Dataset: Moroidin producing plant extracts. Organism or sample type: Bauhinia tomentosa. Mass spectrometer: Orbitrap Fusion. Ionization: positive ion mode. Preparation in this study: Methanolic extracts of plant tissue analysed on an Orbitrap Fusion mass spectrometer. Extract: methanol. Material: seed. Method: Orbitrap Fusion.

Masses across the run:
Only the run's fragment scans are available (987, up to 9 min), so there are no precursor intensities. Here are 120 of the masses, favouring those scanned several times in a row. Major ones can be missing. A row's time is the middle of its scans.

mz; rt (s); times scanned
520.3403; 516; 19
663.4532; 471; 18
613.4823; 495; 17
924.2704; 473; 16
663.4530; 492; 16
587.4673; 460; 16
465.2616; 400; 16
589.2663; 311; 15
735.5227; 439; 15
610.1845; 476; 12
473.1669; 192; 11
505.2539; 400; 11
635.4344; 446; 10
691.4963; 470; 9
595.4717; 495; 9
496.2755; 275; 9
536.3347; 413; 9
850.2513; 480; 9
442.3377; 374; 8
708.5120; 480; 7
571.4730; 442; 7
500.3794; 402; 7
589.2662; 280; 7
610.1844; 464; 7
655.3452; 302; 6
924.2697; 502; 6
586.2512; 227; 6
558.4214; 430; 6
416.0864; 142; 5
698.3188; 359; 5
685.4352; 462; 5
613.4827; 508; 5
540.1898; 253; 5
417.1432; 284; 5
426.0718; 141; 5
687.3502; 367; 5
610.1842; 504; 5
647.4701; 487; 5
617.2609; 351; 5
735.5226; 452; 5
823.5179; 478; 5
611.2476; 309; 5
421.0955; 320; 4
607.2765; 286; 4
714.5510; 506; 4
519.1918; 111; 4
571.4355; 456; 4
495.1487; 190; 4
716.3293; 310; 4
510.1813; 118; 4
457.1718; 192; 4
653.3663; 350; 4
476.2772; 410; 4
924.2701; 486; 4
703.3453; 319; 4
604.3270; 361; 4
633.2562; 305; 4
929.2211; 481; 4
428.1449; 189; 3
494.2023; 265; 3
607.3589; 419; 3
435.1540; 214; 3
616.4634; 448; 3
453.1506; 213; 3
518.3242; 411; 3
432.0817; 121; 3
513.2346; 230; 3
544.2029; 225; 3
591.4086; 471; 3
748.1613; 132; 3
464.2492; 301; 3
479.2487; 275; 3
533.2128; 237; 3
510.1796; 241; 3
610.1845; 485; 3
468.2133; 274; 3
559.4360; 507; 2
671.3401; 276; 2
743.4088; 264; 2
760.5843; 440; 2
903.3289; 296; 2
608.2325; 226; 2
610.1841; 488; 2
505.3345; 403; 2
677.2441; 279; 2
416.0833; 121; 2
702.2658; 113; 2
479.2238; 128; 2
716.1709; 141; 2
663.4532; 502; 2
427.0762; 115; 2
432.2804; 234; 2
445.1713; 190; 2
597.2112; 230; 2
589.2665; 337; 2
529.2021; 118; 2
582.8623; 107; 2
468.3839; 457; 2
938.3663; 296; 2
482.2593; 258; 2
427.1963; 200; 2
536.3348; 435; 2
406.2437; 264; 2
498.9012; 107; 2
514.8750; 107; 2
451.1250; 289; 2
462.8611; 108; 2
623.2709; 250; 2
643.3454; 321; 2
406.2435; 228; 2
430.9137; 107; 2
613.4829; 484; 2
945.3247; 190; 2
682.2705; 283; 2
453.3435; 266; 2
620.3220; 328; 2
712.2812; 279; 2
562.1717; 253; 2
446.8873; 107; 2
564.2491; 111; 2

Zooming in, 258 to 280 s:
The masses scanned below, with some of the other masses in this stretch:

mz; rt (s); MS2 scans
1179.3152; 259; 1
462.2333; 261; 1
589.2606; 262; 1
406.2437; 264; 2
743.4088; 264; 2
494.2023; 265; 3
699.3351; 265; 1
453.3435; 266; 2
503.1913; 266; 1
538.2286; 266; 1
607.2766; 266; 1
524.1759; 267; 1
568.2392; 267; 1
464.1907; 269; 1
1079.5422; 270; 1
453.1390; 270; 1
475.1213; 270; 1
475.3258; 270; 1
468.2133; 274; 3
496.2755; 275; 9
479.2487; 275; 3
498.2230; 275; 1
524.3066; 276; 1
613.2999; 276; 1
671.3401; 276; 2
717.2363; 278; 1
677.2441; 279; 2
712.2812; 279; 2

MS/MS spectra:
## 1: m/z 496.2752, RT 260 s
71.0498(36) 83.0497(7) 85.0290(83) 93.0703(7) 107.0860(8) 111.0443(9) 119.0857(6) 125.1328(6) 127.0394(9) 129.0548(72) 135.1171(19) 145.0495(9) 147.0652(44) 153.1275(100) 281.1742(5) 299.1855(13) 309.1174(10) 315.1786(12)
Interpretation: C22H42NO11+; most likely C22H38O11 as [M+NH4]+. No structure assigned.
Annotated peaks:
309.1174 = C12H21O9+
299.1855 = C16H27O5+
153.1275 = C10H17O+
147.0652 = C6H11O4+
145.0495 = C6H9O4+
135.1171 = C10H15+
129.0548 = C6H9O3+
127.0394 = C6H7O3+
125.1328 = C9H17+
119.0857 = C9H11+
111.0443 = C6H7O2+
107.0860 = C8H11+
93.0703 = C7H9+
85.0290 = C4H5O2+
83.0497 = C5H7O+
71.0498 = C4H7O+

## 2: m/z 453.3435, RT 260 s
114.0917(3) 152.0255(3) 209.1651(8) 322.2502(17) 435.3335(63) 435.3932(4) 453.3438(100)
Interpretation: C24H45N4O4+; most likely C24H44N4O4 as [M+H]+. No structure assigned.
Annotated peaks:
453.3438 = C24H45N4O4+ precursor
435.3335 = C24H43N4O3+
209.1651 = C12H21N2O+
114.0917 = C6H12NO+

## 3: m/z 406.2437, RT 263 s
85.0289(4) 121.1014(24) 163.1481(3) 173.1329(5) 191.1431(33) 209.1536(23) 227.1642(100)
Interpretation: C19H36NO8+; most likely C19H32O8 as [M+NH4]+. No structure assigned.
Annotated peaks:
227.1642 = C13H23O3+
209.1536 = C13H21O2+
191.1431 = C13H19O+
173.1329 = C13H17+
121.1014 = C9H13+

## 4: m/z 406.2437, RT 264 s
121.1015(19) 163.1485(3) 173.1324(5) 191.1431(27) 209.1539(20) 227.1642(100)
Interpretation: C19H36NO8+; most likely C19H32O8 as [M+NH4]+. No structure assigned.
Annotated peaks:
227.1642 = C13H23O3+
209.1539 = C13H21O2+
191.1431 = C13H19O+
173.1324 = C13H17+
121.1015 = C9H13+

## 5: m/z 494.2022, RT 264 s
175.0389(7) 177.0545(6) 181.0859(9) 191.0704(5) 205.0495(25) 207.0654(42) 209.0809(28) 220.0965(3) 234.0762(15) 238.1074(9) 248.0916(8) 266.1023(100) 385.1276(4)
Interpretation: Tentative composition C24H32NO10+.
Annotated peaks:
266.1023 = C13H16NO5+
248.0916 = C13H14NO4+
238.1074 = C12H16NO4+
234.0762 = C12H12NO4+
209.0809 = C11H13O4+
207.0654 = C11H11O4+
205.0495 = C11H9O4+
191.0704 = C11H11O3+
181.0859 = C10H13O3+
177.0545 = C10H9O3+
175.0389 = C10H7O3+

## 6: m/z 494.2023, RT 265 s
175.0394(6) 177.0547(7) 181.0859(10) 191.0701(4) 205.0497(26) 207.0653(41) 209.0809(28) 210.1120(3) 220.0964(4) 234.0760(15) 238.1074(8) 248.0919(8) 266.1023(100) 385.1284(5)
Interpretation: Tentative composition C24H32NO10+.
Annotated peaks:
385.1284 = C21H21O7+
266.1023 = C13H16NO5+
248.0919 = C13H14NO4+
238.1074 = C12H16NO4+
234.0760 = C12H12NO4+
220.0964 = C12H14NO3+
209.0809 = C11H13O4+
207.0653 = C11H11O4+
205.0497 = C11H9O4+
191.0701 = C11H11O3+
181.0859 = C10H13O3+
177.0547 = C10H9O3+
175.0394 = C10H7O3+

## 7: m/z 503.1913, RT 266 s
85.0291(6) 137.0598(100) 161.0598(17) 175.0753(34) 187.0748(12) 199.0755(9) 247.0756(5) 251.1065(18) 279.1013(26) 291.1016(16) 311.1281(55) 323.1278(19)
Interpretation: Ion formula C26H31O10+; adduct and structure open.
Annotated peaks:
323.1278 = C20H19O4+
311.1281 = C19H19O4+
291.1016 = C19H15O3+
279.1013 = C18H15O3+
251.1065 = C17H15O2+
247.0756 = C17H11O2+
199.0755 = C13H11O2+
187.0748 = C12H11O2+
175.0753 = C11H11O2+
161.0598 = C10H9O2+
137.0598 = C8H9O2+
85.0291 = C4H5O2+

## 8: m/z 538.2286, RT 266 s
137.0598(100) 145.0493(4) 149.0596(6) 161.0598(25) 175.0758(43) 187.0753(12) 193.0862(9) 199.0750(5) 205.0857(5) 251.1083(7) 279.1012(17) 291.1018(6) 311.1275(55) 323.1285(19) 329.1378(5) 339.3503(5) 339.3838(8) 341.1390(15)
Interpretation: Tentatively COc1cc(C2Oc3c(OC)cc(C=CCO)cc3C2COC2OC(CO)C(O)C(O)C2O)ccc1O or a related isomer (C26H32O11, [M+NH4]+). Likely class: 2-arylbenzofuran flavonoids.
Annotated peaks:
341.1390 = C20H21O5+
329.1378 = C19H21O5+
311.1275 = C19H19O4+
291.1018 = C19H15O3+
279.1012 = C18H15O3+
205.0857 = C12H13O3+
199.0750 = C13H11O2+
193.0862 = C11H13O3+
187.0753 = C12H11O2+
175.0758 = C11H11O2+
161.0598 = C10H9O2+
149.0596 = C9H9O2+
145.0493 = C6H9O4+
137.0598 = C8H9O2+

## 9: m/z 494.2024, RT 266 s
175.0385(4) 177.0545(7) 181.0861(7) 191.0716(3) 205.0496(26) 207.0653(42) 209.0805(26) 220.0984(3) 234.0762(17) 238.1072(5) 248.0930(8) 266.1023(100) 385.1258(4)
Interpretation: Tentative composition C24H32NO10+.
Annotated peaks:
266.1023 = C13H16NO5+
238.1072 = C12H16NO4+
234.0762 = C12H12NO4+
209.0805 = C11H13O4+
207.0653 = C11H11O4+
205.0496 = C11H9O4+
181.0861 = C10H13O3+
177.0545 = C10H9O3+
175.0385 = C10H7O3+

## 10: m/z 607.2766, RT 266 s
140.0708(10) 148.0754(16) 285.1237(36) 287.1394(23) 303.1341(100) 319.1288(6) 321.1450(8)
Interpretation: Tentative composition C32H39N4O8+.
Annotated peaks:
321.1450 = C16H21N2O5+
319.1288 = C16H19N2O5+
303.1341 = C16H19N2O4+
287.1394 = C16H19N2O3+
285.1237 = C16H17N2O3+
148.0754 = C9H10NO+
140.0708 = C7H10NO2+

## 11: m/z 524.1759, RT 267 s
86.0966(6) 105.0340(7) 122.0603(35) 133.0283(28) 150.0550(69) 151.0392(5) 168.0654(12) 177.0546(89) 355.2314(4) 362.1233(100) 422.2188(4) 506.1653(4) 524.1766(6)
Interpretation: Tentative composition C24H30NO12+.
Annotated peaks:
524.1766 = C24H30NO12+ precursor
362.1233 = C18H20NO7+
177.0546 = C10H9O3+
168.0654 = C8H10NO3+
151.0392 = C8H7O3+
150.0550 = C8H8NO2+
133.0283 = C8H5O2+
122.0603 = C7H8NO+
105.0340 = C7H5O+
86.0966 = C5H12N+

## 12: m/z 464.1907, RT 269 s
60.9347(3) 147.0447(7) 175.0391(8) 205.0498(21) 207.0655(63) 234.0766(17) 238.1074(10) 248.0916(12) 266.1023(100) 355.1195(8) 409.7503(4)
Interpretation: Ranked ion formulas (unconfirmed): C23H30NO9+ 0.26. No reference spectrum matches.

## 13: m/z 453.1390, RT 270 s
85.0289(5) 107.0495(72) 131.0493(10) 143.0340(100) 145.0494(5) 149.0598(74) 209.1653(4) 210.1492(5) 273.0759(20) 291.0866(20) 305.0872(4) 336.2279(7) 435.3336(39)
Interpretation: C21H25O11+; most likely C21H24O11 as [M+H]+. No structure assigned. Likely class: Flavonoids.
Annotated peaks:
291.0866 = C15H15O6+
273.0759 = C15H13O5+
149.0598 = C9H9O2+
145.0494 = C6H9O4+
143.0340 = C6H7O4+
131.0493 = C9H7O+
107.0495 = C7H7O+
85.0289 = C4H5O2+

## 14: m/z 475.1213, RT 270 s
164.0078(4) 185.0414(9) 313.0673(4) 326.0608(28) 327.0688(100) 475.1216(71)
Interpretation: Appears at about the same time as scan 13, and together they fit one molecule, C21H24O11, as [M+H]+ there and [M+Na]+ here. So this ion is probably C21H24NaO11+.
Annotated peaks:
475.1216 = C21H24NaO11+ precursor
327.0688 = C12H16NaO9+
326.0608 = C12H15NaO9+•
185.0414 = C6H10NaO5+

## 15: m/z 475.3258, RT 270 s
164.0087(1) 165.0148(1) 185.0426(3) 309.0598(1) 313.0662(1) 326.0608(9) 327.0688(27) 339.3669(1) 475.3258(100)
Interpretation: Elutes with scan 2, and together they fit one molecule, C24H44N4O4, as [M+H]+ there and [M+Na]+ here. That would make the ion C24H44N4NaO4+.

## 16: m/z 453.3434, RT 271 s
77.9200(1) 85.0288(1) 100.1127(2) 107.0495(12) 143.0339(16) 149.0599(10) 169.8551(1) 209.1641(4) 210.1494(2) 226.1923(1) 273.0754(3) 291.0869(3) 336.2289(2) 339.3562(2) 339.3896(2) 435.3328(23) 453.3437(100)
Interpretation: Tentative composition C24H45N4O4+.
Annotated peaks:
453.3437 = C24H45N4O4+ precursor
435.3328 = C24H43N4O3+
336.2289 = C18H30N3O3+
226.1923 = C12H24N3O+
210.1494 = C12H20NO2+
209.1641 = C12H21N2O+
149.0599 = C9H9O2+
143.0339 = C6H7O4+
107.0495 = C7H7O+
100.1127 = C6H14N+
85.0288 = C4H5O2+

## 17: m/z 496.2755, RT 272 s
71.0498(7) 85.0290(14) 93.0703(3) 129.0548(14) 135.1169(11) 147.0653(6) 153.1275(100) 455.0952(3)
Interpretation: C22H42NO11+; most likely C22H38O11 as [M+NH4]+. No structure assigned.
Annotated peaks:
153.1275 = C10H17O+
147.0653 = C6H11O4+
135.1169 = C10H15+
129.0548 = C6H9O3+
85.0290 = C4H5O2+
71.0498 = C4H7O+

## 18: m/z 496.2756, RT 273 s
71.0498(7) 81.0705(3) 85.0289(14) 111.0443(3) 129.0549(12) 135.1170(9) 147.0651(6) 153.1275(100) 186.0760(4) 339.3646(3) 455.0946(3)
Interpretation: C22H42NO11+; most likely C22H38O11 as [M+NH4]+. No structure assigned.
Annotated peaks:
186.0760 = C8H12NO4+
153.1275 = C10H17O+
147.0651 = C6H11O4+
135.1170 = C10H15+
129.0549 = C6H9O3+
85.0289 = C4H5O2+
71.0498 = C4H7O+

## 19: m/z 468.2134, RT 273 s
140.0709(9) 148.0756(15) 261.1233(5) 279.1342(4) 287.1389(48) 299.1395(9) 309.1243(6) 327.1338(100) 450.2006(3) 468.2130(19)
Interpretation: Level 4: C25H29N3O6 | [M+H]+.
Annotated peaks:
468.2130 = C25H30N3O6+ precursor
327.1338 = C18H19N2O4+
309.1243 = C18H17N2O3+
299.1395 = C17H19N2O3+
287.1389 = C16H19N2O3+
261.1233 = C14H17N2O3+
148.0756 = C9H10NO+
140.0709 = C7H10NO2+

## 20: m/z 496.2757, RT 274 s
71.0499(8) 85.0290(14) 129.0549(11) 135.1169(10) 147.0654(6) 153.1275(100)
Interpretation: C22H42NO11+; most likely C22H38O11 as [M+NH4]+. No structure assigned.
Annotated peaks:
153.1275 = C10H17O+
147.0654 = C6H11O4+
135.1169 = C10H15+
129.0549 = C6H9O3+
85.0290 = C4H5O2+
71.0499 = C4H7O+

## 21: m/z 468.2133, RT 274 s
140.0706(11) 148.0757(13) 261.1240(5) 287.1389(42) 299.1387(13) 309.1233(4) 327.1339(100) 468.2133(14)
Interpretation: Formula only (level 4): C25H29N3O6, [M+H]+.
Annotated peaks:
468.2133 = C25H30N3O6+ precursor
327.1339 = C18H19N2O4+
299.1387 = C17H19N2O3+
287.1389 = C16H19N2O3+
261.1240 = C14H17N2O3+
148.0757 = C9H10NO+
140.0706 = C7H10NO2+

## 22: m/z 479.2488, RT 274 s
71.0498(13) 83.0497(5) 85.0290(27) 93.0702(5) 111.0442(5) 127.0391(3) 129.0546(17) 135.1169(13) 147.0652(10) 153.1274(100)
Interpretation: This mass peaks at the same time as that of scan 1, and together they fit one molecule, C22H38O11, as [M+NH4]+ there and [M+H]+ here. The ion is then C22H39O11+.
Annotated peaks:
153.1274 = C10H17O+
147.0652 = C6H11O4+
135.1169 = C10H15+
129.0546 = C6H9O3+
111.0442 = C6H7O2+
93.0702 = C7H9+
85.0290 = C4H5O2+
83.0497 = C5H7O+
71.0498 = C4H7O+

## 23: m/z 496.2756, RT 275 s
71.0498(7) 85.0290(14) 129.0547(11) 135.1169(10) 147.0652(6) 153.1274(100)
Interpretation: C22H42NO11+; most likely C22H38O11 as [M+NH4]+. No structure assigned.
Annotated peaks:
153.1274 = C10H17O+
147.0652 = C6H11O4+
135.1169 = C10H15+
129.0547 = C6H9O3+
85.0290 = C4H5O2+
71.0498 = C4H7O+

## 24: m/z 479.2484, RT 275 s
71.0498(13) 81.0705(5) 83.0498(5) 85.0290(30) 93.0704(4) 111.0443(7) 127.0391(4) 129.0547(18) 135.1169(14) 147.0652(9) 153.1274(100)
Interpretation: This mass peaks at the same time as that of scan 1, and the two masses fit one molecule, C22H38O11, as [M+NH4]+ there and [M+H]+ here. The ion is then C22H39O11+.
Annotated peaks:
153.1274 = C10H17O+
147.0652 = C6H11O4+
135.1169 = C10H15+
129.0547 = C6H9O3+
111.0443 = C6H7O2+
85.0290 = C4H5O2+
83.0498 = C5H7O+
81.0705 = C6H9+
71.0498 = C4H7O+

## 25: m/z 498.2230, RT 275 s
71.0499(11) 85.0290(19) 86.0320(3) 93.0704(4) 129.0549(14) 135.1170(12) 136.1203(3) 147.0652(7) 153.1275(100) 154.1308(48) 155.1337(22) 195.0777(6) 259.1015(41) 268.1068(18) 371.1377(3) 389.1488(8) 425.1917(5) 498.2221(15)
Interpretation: Low-mass fragments fit 153.1275 C10H17O+, 147.0652 C6H11O4+, 135.1170 C10H15+, 129.0549 C6H9O3+, 85.0290 C4H5O2+. No confident formula. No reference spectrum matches.

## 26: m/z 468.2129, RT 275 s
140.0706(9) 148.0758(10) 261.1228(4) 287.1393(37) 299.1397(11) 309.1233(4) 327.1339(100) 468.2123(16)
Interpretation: Ranked ion formulas (unconfirmed): C25H30N3O6+ 0.90. The first would be C25H29N3O6 as [M+H]+. If C25H30N3O6+: fragment formulas: 327.1339 C18H19N2O4+, 299.1397 C17H19N2O3+, 287.1393 C16H19N2O3+, 261.1228 C14H17N2O3+, 148.0758 C9H10NO+, 140.0706 C7H10NO2+. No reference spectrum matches.

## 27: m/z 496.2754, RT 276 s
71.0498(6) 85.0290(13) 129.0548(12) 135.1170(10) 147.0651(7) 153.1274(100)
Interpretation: C22H42NO11+; most likely C22H38O11 as [M+NH4]+. No structure assigned.
Annotated peaks:
153.1274 = C10H17O+
147.0651 = C6H11O4+
135.1170 = C10H15+
129.0548 = C6H9O3+
85.0290 = C4H5O2+
71.0498 = C4H7O+

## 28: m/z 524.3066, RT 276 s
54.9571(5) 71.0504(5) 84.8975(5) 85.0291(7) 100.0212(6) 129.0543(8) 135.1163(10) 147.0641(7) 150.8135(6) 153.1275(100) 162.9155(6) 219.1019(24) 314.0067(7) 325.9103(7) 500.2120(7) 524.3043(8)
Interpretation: Tentative composition C24H46NO11+.
Annotated peaks:
524.3043 = C24H46NO11+ precursor
219.1019 = C13H15O3+
153.1275 = C10H17O+
135.1163 = C10H15+
129.0543 = C6H9O3+
85.0291 = C4H5O2+

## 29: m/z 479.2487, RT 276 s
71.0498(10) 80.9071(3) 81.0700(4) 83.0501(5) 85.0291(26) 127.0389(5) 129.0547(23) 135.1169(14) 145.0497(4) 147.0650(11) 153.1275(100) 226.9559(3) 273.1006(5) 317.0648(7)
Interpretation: This mass peaks at the same time as that of scan 1, and the two masses fit one molecule, C22H38O11, as [M+NH4]+ there and [M+H]+ here. The ion is then C22H39O11+.
Annotated peaks:
153.1275 = C10H17O+
147.0650 = C6H11O4+
145.0497 = C6H9O4+
135.1169 = C10H15+
129.0547 = C6H9O3+
127.0389 = C6H7O3+
85.0291 = C4H5O2+
83.0501 = C5H7O+
81.0700 = C6H9+
71.0498 = C4H7O+

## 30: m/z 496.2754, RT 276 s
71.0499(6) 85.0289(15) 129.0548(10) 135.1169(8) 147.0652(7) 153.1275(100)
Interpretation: C22H42NO11+; most likely C22H38O11 as [M+NH4]+. No structure assigned.
Annotated peaks:
153.1275 = C10H17O+
147.0652 = C6H11O4+
135.1169 = C10H15+
129.0548 = C6H9O3+
85.0289 = C4H5O2+
71.0499 = C4H7O+

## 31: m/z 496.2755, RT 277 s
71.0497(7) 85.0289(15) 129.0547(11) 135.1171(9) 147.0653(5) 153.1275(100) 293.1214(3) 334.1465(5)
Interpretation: C22H42NO11+; most likely C22H38O11 as [M+NH4]+. No structure assigned.
Annotated peaks:
153.1275 = C10H17O+
147.0653 = C6H11O4+
135.1171 = C10H15+
129.0547 = C6H9O3+
85.0289 = C4H5O2+
71.0497 = C4H7O+

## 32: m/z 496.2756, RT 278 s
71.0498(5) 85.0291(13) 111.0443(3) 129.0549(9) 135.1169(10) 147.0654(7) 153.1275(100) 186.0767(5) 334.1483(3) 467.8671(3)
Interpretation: C22H42NO11+; most likely C22H38O11 as [M+NH4]+. No structure assigned.
Annotated peaks:
186.0767 = C8H12NO4+
153.1275 = C10H17O+
147.0654 = C6H11O4+
135.1169 = C10H15+
129.0549 = C6H9O3+
85.0291 = C4H5O2+
71.0498 = C4H7O+

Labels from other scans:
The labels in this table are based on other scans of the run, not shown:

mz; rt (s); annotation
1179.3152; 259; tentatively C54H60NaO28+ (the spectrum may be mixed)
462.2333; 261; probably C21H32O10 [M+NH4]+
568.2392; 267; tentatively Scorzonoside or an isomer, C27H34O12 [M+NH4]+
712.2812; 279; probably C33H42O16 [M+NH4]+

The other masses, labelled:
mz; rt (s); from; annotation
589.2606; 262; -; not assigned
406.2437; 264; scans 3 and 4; probably C19H32O8 [M+NH4]+
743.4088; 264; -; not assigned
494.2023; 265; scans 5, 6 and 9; tentatively C24H32NO10+
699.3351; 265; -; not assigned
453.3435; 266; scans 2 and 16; probably C24H44N4O4 [M+H]+
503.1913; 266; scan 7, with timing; probably [M+H-H2O]+ of the molecule that gives 538.2286 (C26H32O11)
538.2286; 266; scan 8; tentatively COc1cc(C2Oc3c(OC)cc(C=CCO)cc3C2COC2OC(CO)C(O)C(O)C2O)ccc1O or an isomer, C26H32O11 [M+NH4]+
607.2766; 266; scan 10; tentatively C32H39N4O8+
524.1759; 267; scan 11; tentatively C24H30NO12+
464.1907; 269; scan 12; not assigned
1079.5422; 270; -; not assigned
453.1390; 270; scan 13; probably C21H24O11 [M+H]+
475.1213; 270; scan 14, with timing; probably [M+Na]+ of the molecule that gives 453.1390 (C21H24O11)
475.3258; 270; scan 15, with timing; probably [M+Na]+ of the molecule that gives 453.3435 (C24H44N4O4)
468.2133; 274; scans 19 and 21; probably C25H29N3O6 [M+H]+
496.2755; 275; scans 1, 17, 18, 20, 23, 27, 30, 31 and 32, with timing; probably [M+NH4]+ of the molecule that gives 479.2487 (C22H38O11)
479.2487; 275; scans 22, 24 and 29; probably C22H38O11 [M+H]+
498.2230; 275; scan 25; not assigned
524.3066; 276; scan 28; tentatively C24H46NO11+
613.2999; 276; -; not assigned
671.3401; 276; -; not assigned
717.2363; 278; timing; probably [M+Na]+ of the molecule that gives 712.2812 (C33H42O16)
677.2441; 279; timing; probably [M+H-H2O]+ of the molecule that gives 712.2812 (C33H42O16)

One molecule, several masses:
- At 266 s, 2 masses probably come from one molecule, C24H44N4O4: 453.3435 [M+H]+ and 475.3258 [M+Na]+.
- At 266 s, 2 masses probably come from one molecule, tentatively COc1cc(C2Oc3c(OC)cc(C=CCO)cc3C2COC2OC(CO)C(O)C(O)C2O)ccc1O or an isomer (C26H32O11): 538.2286 [M+NH4]+ and 503.1913 [M+H-H2O]+.
- At 270 s, 2 masses probably come from one molecule, C21H24O11: 453.1390 [M+H]+ and 475.1213 [M+Na]+.
- At 275 s, 2 masses probably come from one molecule, C22H38O11: 479.2487 [M+H]+ and 496.2755 [M+NH4]+.
- At 279 s, 3 masses probably come from one molecule, C33H42O16: 712.2812 [M+NH4]+, 717.2363 [M+Na]+ and 677.2441 [M+H-H2O]+.